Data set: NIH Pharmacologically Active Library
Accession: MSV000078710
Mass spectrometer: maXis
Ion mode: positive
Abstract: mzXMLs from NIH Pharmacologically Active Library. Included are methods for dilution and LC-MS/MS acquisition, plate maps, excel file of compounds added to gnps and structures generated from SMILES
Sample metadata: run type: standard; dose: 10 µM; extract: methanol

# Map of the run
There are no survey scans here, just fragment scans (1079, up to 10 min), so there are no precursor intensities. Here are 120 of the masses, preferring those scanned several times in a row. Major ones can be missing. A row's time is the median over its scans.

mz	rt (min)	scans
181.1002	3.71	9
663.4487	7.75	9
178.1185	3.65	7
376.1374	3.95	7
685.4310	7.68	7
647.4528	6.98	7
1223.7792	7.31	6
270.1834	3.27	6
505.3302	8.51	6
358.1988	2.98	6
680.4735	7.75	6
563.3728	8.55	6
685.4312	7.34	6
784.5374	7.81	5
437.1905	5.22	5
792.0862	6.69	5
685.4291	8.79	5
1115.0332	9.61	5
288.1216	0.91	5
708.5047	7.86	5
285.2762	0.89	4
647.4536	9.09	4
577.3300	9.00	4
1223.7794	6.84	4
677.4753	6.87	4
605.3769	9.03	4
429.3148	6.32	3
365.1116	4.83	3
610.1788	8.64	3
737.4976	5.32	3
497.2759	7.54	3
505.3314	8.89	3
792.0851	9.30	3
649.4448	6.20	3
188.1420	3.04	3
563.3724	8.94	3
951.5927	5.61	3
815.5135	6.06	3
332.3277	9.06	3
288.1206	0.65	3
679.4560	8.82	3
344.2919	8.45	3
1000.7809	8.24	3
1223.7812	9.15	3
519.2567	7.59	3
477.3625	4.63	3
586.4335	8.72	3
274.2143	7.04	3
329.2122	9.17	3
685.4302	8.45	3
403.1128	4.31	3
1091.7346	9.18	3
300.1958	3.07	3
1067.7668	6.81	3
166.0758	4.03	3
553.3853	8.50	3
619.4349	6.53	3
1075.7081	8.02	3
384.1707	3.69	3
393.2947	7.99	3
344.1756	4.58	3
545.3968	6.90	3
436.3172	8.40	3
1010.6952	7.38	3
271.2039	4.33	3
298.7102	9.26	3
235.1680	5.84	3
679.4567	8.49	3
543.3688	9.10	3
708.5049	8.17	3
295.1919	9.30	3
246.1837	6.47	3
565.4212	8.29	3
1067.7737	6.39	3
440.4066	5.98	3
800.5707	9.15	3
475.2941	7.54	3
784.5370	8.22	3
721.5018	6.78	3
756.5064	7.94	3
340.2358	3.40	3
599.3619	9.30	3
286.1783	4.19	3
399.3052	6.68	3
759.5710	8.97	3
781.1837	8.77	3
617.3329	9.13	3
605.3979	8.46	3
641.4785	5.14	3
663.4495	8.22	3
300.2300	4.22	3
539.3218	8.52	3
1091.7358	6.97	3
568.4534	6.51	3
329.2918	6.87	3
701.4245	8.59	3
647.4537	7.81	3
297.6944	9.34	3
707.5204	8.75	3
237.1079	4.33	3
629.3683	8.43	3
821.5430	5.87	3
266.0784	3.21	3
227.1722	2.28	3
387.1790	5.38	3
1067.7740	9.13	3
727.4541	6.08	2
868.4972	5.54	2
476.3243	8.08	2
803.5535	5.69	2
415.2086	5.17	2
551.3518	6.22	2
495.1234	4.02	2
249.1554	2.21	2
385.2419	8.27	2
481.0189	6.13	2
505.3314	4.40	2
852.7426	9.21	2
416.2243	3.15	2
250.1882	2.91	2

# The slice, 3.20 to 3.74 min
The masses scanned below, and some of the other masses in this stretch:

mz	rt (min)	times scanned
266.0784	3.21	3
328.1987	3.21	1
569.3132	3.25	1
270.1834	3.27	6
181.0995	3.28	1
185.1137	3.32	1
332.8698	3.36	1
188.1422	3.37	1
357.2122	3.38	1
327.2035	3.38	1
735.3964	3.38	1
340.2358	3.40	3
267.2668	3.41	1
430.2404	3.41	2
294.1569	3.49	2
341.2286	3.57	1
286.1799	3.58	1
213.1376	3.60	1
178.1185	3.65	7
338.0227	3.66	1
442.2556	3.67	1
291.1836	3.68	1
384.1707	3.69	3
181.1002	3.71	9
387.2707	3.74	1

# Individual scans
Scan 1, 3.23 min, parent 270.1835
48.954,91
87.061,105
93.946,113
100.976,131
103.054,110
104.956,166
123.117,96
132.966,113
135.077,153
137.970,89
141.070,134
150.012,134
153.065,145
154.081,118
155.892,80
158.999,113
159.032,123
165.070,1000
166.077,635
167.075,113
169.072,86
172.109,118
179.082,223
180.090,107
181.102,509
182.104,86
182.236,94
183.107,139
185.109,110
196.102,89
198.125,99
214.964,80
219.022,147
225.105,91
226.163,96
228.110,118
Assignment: Composition C18H24NO+; not identified further. Much of the strong signal is not assigned to this ion.

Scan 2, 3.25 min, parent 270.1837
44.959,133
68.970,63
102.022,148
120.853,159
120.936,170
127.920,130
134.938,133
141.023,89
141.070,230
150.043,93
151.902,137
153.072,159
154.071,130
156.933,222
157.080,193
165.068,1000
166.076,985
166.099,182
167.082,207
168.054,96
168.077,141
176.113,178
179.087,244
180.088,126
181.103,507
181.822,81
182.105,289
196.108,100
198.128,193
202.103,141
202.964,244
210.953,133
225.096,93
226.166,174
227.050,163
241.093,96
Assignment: Composition C18H24NO+; not identified further. Much of the strong signal is not assigned to this ion.

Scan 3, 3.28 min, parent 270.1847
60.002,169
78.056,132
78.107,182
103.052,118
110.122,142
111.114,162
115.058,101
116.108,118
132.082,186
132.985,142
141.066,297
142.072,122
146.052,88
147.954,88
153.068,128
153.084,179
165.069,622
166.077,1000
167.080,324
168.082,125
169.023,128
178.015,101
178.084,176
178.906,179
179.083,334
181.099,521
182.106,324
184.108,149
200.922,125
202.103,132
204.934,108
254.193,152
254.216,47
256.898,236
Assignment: [M+H]+ of C18H23NO; best candidate, uncertain: Orphenadrine, Cc1ccccc1C(OCCN(C)C)c1ccccc1. Much of the strong signal is not assigned to this ion.

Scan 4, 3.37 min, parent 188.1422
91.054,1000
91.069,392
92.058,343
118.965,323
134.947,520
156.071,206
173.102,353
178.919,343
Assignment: Ion formula probably C13H18N+. Possibly formed in the source. Much of the strong signal is not assigned to this ion.

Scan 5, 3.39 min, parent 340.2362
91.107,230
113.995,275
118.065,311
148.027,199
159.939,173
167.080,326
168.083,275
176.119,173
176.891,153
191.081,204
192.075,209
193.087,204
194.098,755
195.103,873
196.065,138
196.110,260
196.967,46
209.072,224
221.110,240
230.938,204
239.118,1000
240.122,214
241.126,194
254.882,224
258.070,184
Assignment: [M+H]+ of C21H29N3O; best candidate, uncertain: disopyramide, CC(C)N(CCC(C(N)=O)(c1ccccc1)c1ccccn1)C(C)C. Much of the strong signal is not assigned to this ion.

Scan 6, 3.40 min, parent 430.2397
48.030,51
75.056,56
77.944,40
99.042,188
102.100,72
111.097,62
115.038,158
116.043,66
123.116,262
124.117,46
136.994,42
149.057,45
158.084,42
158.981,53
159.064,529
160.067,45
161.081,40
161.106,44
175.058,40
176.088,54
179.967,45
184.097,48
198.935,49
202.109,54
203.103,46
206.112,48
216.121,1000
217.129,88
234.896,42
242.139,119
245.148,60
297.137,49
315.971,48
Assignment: [M+H]+ of C21H35NO8, probably COC(=O)CCC(=O)OCCN1C(C)(C)CC(OC(=O)CCC(=O)OC)CC1(C)C. (p = 0.75).
Candidates for C21H35NO8 [M+H]+, with the chance of each: 75% COC(=O)CCC(=O)OCCN1C(C)(C)CC(OC(=O)CCC(=O)OC)CC1(C)C | 25% other
Annotated peaks: 99.042 = C5H7O2+ | 115.038 = C5H7O3+ | 123.116 = C9H15+ | 159.064 = C7H11O4+ | 161.081 = C7H13O4+ | 175.058 = C7H11O5+ | 184.097 = C9H14NO3+ | 202.109 = C9H16NO4+ | 216.121 = C10H18NO4+ | 242.139 = C12H20NO4+

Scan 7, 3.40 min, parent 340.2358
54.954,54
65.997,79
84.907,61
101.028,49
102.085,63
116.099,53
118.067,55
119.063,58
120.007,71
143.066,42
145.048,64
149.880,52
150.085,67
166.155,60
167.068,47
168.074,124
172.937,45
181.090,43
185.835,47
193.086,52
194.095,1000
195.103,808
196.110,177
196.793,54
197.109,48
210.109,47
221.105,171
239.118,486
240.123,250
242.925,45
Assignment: [M+H]+ of C21H29N3O, probably disopyramide, CC(C)N(CCC(C(N)=O)(c1ccccc1)c1ccccn1)C(C)C. (p = 0.84). Likely class: Pyridines and derivatives.
Candidates for C21H29N3O [M+H]+, with the chance of each: 84% disopyramide, CC(C)N(CCC(C(N)=O)(c1ccccc1)c1ccccn1)C(C)C | 16% other
Annotated peaks: 65.997 = C3NO+ | 194.095 = C14H12N+ | 196.110 = C14H14N+ | 239.118 = C15H15N2O+

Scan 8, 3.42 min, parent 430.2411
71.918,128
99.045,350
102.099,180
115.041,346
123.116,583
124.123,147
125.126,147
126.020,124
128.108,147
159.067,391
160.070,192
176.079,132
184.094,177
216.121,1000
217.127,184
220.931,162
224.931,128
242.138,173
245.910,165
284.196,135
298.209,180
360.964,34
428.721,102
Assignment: [M+H]+ of C21H35NO8, probably COC(=O)CCC(=O)OCCN1C(C)(C)CC(OC(=O)CCC(=O)OC)CC1(C)C. A better scan would help confirm this. (p = 0.73).
Candidates for C21H35NO8 [M+H]+, with the chance of each: 73% COC(=O)CCC(=O)OCCN1C(C)(C)CC(OC(=O)CCC(=O)OC)CC1(C)C | 27% other
Annotated peaks: 99.045 = C5H7O2+ | 123.116 = C9H15+ | 126.020 = C5H4NO3+ | 128.108 = C7H14NO+ | 184.094 = C9H14NO3+ | 216.121 = C10H18NO4+ | 242.138 = C12H20NO4+

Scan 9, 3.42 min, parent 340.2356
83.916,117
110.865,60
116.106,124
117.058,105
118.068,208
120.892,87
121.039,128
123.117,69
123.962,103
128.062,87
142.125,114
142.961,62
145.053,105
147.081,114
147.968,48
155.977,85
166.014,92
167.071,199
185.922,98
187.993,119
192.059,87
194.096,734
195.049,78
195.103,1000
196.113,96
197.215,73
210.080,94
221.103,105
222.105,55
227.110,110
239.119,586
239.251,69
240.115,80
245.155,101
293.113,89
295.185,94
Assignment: [M+H]+ of C21H29N3O; best candidate, uncertain: disopyramide, CC(C)N(CCC(C(N)=O)(c1ccccc1)c1ccccn1)C(C)C. (p = 0.58). Likely class: Pyridines and derivatives.
Candidates for C21H29N3O [M+H]+, with the chance of each: 58% disopyramide, CC(C)N(CCC(C(N)=O)(c1ccccc1)c1ccccn1)C(C)C | 11% 4-(dipropylamino)-2-phenyl-2-pyridin-2-ylbutanamide, CCCN(CCC)CCC(C(N)=O)(c1ccccc1)c1ccccn1 | 31% other
Annotated peaks: 116.106 = C6H14NO+ | 121.039 = C6H5N2O+ | 123.117 = C9H15+ | 147.081 = C10H11O+ | 194.096 = C14H12N+ | 196.113 = C14H14N+ | 239.119 = C15H15N2O+ | 240.115 = C14H14N3O+

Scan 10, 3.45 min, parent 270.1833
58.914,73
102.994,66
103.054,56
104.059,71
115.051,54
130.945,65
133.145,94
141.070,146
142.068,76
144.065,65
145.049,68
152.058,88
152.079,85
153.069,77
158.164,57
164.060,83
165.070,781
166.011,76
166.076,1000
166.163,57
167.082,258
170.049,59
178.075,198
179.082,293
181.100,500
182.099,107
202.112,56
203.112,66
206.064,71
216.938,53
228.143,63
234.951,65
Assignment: Composition C18H24NO+; not identified further. A better scan would help confirm this. (p = 0.91).
Annotated peaks: 103.054 = C8H7+ | 141.070 = C11H9+ | 153.069 = C12H9+ | 181.100 = C14H13+

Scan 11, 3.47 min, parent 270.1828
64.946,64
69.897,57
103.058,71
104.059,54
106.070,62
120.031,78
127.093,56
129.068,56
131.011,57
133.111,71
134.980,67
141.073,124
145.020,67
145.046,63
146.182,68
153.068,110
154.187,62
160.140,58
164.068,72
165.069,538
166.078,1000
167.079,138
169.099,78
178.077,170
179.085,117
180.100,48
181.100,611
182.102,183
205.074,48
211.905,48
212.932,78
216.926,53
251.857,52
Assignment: Composition C16H25NNaO+; not identified further. This ion alone may not settle the call. Much of the strong signal is not assigned to this ion.

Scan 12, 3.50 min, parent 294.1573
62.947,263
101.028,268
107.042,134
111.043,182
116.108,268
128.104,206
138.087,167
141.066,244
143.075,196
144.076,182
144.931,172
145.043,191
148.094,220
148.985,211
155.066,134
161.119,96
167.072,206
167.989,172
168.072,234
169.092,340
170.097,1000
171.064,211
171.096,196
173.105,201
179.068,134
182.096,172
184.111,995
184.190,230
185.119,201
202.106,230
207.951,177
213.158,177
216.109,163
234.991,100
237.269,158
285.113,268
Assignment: [M+H]+ of C18H19N3O; best candidate, uncertain: ondansetron, Cc1nccn1CC1CCc2c(c3ccccc3n2C)C1=O. Much of the strong signal is not assigned to this ion.

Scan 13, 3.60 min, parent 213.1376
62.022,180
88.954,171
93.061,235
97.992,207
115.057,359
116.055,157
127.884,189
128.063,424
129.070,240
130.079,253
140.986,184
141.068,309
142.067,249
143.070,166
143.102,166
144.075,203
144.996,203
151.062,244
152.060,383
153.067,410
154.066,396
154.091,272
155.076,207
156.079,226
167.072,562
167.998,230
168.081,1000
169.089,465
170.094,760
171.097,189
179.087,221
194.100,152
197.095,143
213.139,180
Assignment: [M+H]+ of C14H16N2, probably 1-(1-Naphthyl)piperazine, c1ccc2c(N3CCNCC3)cccc2c1. (p = 0.79).
Candidates for C14H16N2 [M+H]+, with the chance of each: 79% 1-(1-Naphthyl)piperazine, c1ccc2c(N3CCNCC3)cccc2c1 | 3% 1-(2-Naphthyl)piperazine, c1ccc2cc(N3CCNCC3)ccc2c1 | 18% other
Annotated peaks: 129.070 = C10H9+ | 141.068 = C11H9+ | 154.066 = C11H8N+ | 156.079 = C11H10N+ | 168.081 = C12H10N+ | 170.094 = C12H12N+ | 213.139 = C14H17N2+ (precursor)

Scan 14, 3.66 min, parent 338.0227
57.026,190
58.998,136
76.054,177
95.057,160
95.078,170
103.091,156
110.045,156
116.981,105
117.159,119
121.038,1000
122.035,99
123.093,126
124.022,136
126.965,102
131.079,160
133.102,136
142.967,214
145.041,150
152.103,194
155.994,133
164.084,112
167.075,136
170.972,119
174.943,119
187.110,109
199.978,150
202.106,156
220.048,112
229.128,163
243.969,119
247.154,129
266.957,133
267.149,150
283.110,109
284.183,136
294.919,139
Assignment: Tentatively tenoxicam, CN1C(C(=O)Nc2ccccn2)=C(O)c2sccc2S1(=O)=O or a related isomer (C13H11N3O4S2, [M+H]+).

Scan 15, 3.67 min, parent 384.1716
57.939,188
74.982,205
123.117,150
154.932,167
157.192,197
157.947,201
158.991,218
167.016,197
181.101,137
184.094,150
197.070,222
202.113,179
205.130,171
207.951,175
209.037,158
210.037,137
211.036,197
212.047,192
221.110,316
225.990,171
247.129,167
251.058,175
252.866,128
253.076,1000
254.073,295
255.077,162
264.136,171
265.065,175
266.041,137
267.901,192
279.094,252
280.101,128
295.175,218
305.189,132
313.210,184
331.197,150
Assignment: [M+H]+ of C21H25N3O2S; best candidate, uncertain: Quetiapine, OCCOCCN1CCN(C2=Nc3ccccc3Sc3ccccc32)CC1. (p = 0.58).
Candidates for C21H25N3O2S [M+H]+, with the chance of each: 58% Quetiapine, OCCOCCN1CCN(C2=Nc3ccccc3Sc3ccccc32)CC1 | 42% other
Annotated peaks: 123.117 = C9H15+ | 167.016 = C8H7O2S+ | 197.070 = C12H9N2O+ | 210.037 = C13H8NS+ | 221.110 = C12H17N2S+ | 253.076 = C15H13N2S+ | 254.073 = C14H12N3S+ | 264.136 = C18H18NO+ | 265.065 = C17H13OS+ | 279.094 = C17H15N2S+

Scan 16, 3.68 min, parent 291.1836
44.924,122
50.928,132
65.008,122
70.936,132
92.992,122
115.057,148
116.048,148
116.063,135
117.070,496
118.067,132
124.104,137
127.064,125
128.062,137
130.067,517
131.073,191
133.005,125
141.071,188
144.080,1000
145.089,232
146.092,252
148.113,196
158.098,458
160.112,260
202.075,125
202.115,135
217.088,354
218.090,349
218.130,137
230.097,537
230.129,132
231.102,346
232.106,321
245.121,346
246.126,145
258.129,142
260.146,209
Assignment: [M+H]+ of C20H22N2; probably CN1CCc2ccccc2Cc2[nH]c3ccccc3c2CC1 or a near isomer. (p = 0.75). Likely class: Indoles and derivatives.
Candidates for C20H22N2 [M+H]+, with the chance of each: 43% CN1CCc2ccccc2Cc2[nH]c3ccccc3c2CC1 | 9% CN1CCc2ccccc2Cc2c([nH]c3ccccc23)CC1 | 5% CN1CCc2ccccc2Cc2c[nH]c3cccc(c23)CC1 | 43% other
Annotated peaks: 116.048 = C8H6N+ | 117.070 = C9H9+ | 144.080 = C10H10N+ | 148.113 = C10H14N+ | 158.098 = C11H12N+ | 160.112 = C11H14N+ | 260.146 = C19H18N+

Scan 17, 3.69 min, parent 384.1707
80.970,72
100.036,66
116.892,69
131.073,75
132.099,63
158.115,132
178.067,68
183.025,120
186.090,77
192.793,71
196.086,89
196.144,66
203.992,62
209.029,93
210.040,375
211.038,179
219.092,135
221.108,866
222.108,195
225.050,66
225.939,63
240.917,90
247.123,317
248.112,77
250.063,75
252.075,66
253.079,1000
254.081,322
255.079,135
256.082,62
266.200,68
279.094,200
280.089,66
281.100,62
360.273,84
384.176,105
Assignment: [M+H]+ of C21H25N3O2S, probably Quetiapine, OCCOCCN1CCN(C2=Nc3ccccc3Sc3ccccc32)CC1. (p = 0.78). Likely class: Benzothiazepines.
Candidates for C21H25N3O2S [M+H]+, with the chance of each: 78% Quetiapine, OCCOCCN1CCN(C2=Nc3ccccc3Sc3ccccc32)CC1 | 22% other
Annotated peaks: 158.115 = C8H16NO2+ | 178.067 = C10H12NS+ | 183.025 = C12H7S+ | 186.090 = C12H12NO+ | 196.086 = C12H10N3+ | 196.144 = C10H18N3O+ | 225.050 = C13H9N2S+ | 248.112 = C14H18NOS+ | 252.075 = C14H10N3O2+ | 253.079 = C15H13N2S+ | 279.094 = C17H15N2S+ | 280.089 = C16H14N3S+ | 384.176 = C21H26N3O2S+ (precursor)

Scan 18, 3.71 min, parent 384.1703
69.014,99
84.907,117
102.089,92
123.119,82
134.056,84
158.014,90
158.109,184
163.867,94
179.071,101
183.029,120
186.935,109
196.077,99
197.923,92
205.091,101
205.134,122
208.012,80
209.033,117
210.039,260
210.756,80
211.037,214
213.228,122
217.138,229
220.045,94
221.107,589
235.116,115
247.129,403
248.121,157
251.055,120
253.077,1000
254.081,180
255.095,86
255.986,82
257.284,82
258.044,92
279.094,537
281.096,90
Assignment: [M+H]+ of C21H25N3O2S, probably Quetiapine, OCCOCCN1CCN(C2=Nc3ccccc3Sc3ccccc32)CC1. (p = 0.78). Likely class: Benzothiazepines.
Candidates for C21H25N3O2S [M+H]+, with the chance of each: 78% Quetiapine, OCCOCCN1CCN(C2=Nc3ccccc3Sc3ccccc32)CC1 | 7% COCC(CO)N1CCN(C2=Nc3ccccc3Sc3ccccc32)CC1 | 3% COC(CO)CN1CCN(C2=Nc3ccccc3Sc3ccccc32)CC1 | 12% other
Annotated peaks: 205.134 = C12H17N2O+ | 210.039 = C13H8NS+ | 221.107 = C15H13N2+ | 235.116 = C14H19OS+ | 248.121 = C13H18N3S+ | 253.077 = C15H13N2S+ | 255.095 = C15H15N2S+ | 279.094 = C17H15N2S+

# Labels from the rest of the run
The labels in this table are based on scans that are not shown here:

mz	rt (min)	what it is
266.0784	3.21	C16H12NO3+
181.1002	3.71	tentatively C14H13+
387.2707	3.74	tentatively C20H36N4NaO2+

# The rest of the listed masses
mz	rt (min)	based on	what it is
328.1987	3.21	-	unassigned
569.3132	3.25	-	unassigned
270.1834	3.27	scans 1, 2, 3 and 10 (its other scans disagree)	tentatively Orphenadrine, C18H23NO [M+H]+ (the spectrum may be mixed)
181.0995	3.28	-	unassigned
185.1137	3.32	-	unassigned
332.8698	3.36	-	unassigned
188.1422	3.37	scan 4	tentatively C13H18N+ (the spectrum may be mixed)
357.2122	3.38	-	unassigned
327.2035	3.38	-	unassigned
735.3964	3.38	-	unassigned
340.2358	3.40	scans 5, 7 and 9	likely disopyramide, C21H29N3O [M+H]+
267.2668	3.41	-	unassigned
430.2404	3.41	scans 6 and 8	likely COC(=O)CCC(=O)OCCN1C(C)(C)CC(OC(=O)CCC(=O)OC)CC1(C)C, C21H35NO8 [M+H]+, usually a lab contaminant
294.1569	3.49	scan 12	tentatively ondansetron, C18H19N3O [M+H]+ (the spectrum may be mixed)
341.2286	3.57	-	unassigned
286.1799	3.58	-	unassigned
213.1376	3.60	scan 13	likely 1-(1-Naphthyl)piperazine, C14H16N2 [M+H]+
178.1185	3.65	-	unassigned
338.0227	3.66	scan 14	tentatively tenoxicam or an isomer, C13H11N3O4S2 [M+H]+
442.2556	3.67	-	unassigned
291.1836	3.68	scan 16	likely CN1CCc2ccccc2Cc2[nH]c3ccccc3c2CC1 or an isomer, C20H22N2 [M+H]+
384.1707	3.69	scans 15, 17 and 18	likely Quetiapine, C21H25N3O2S [M+H]+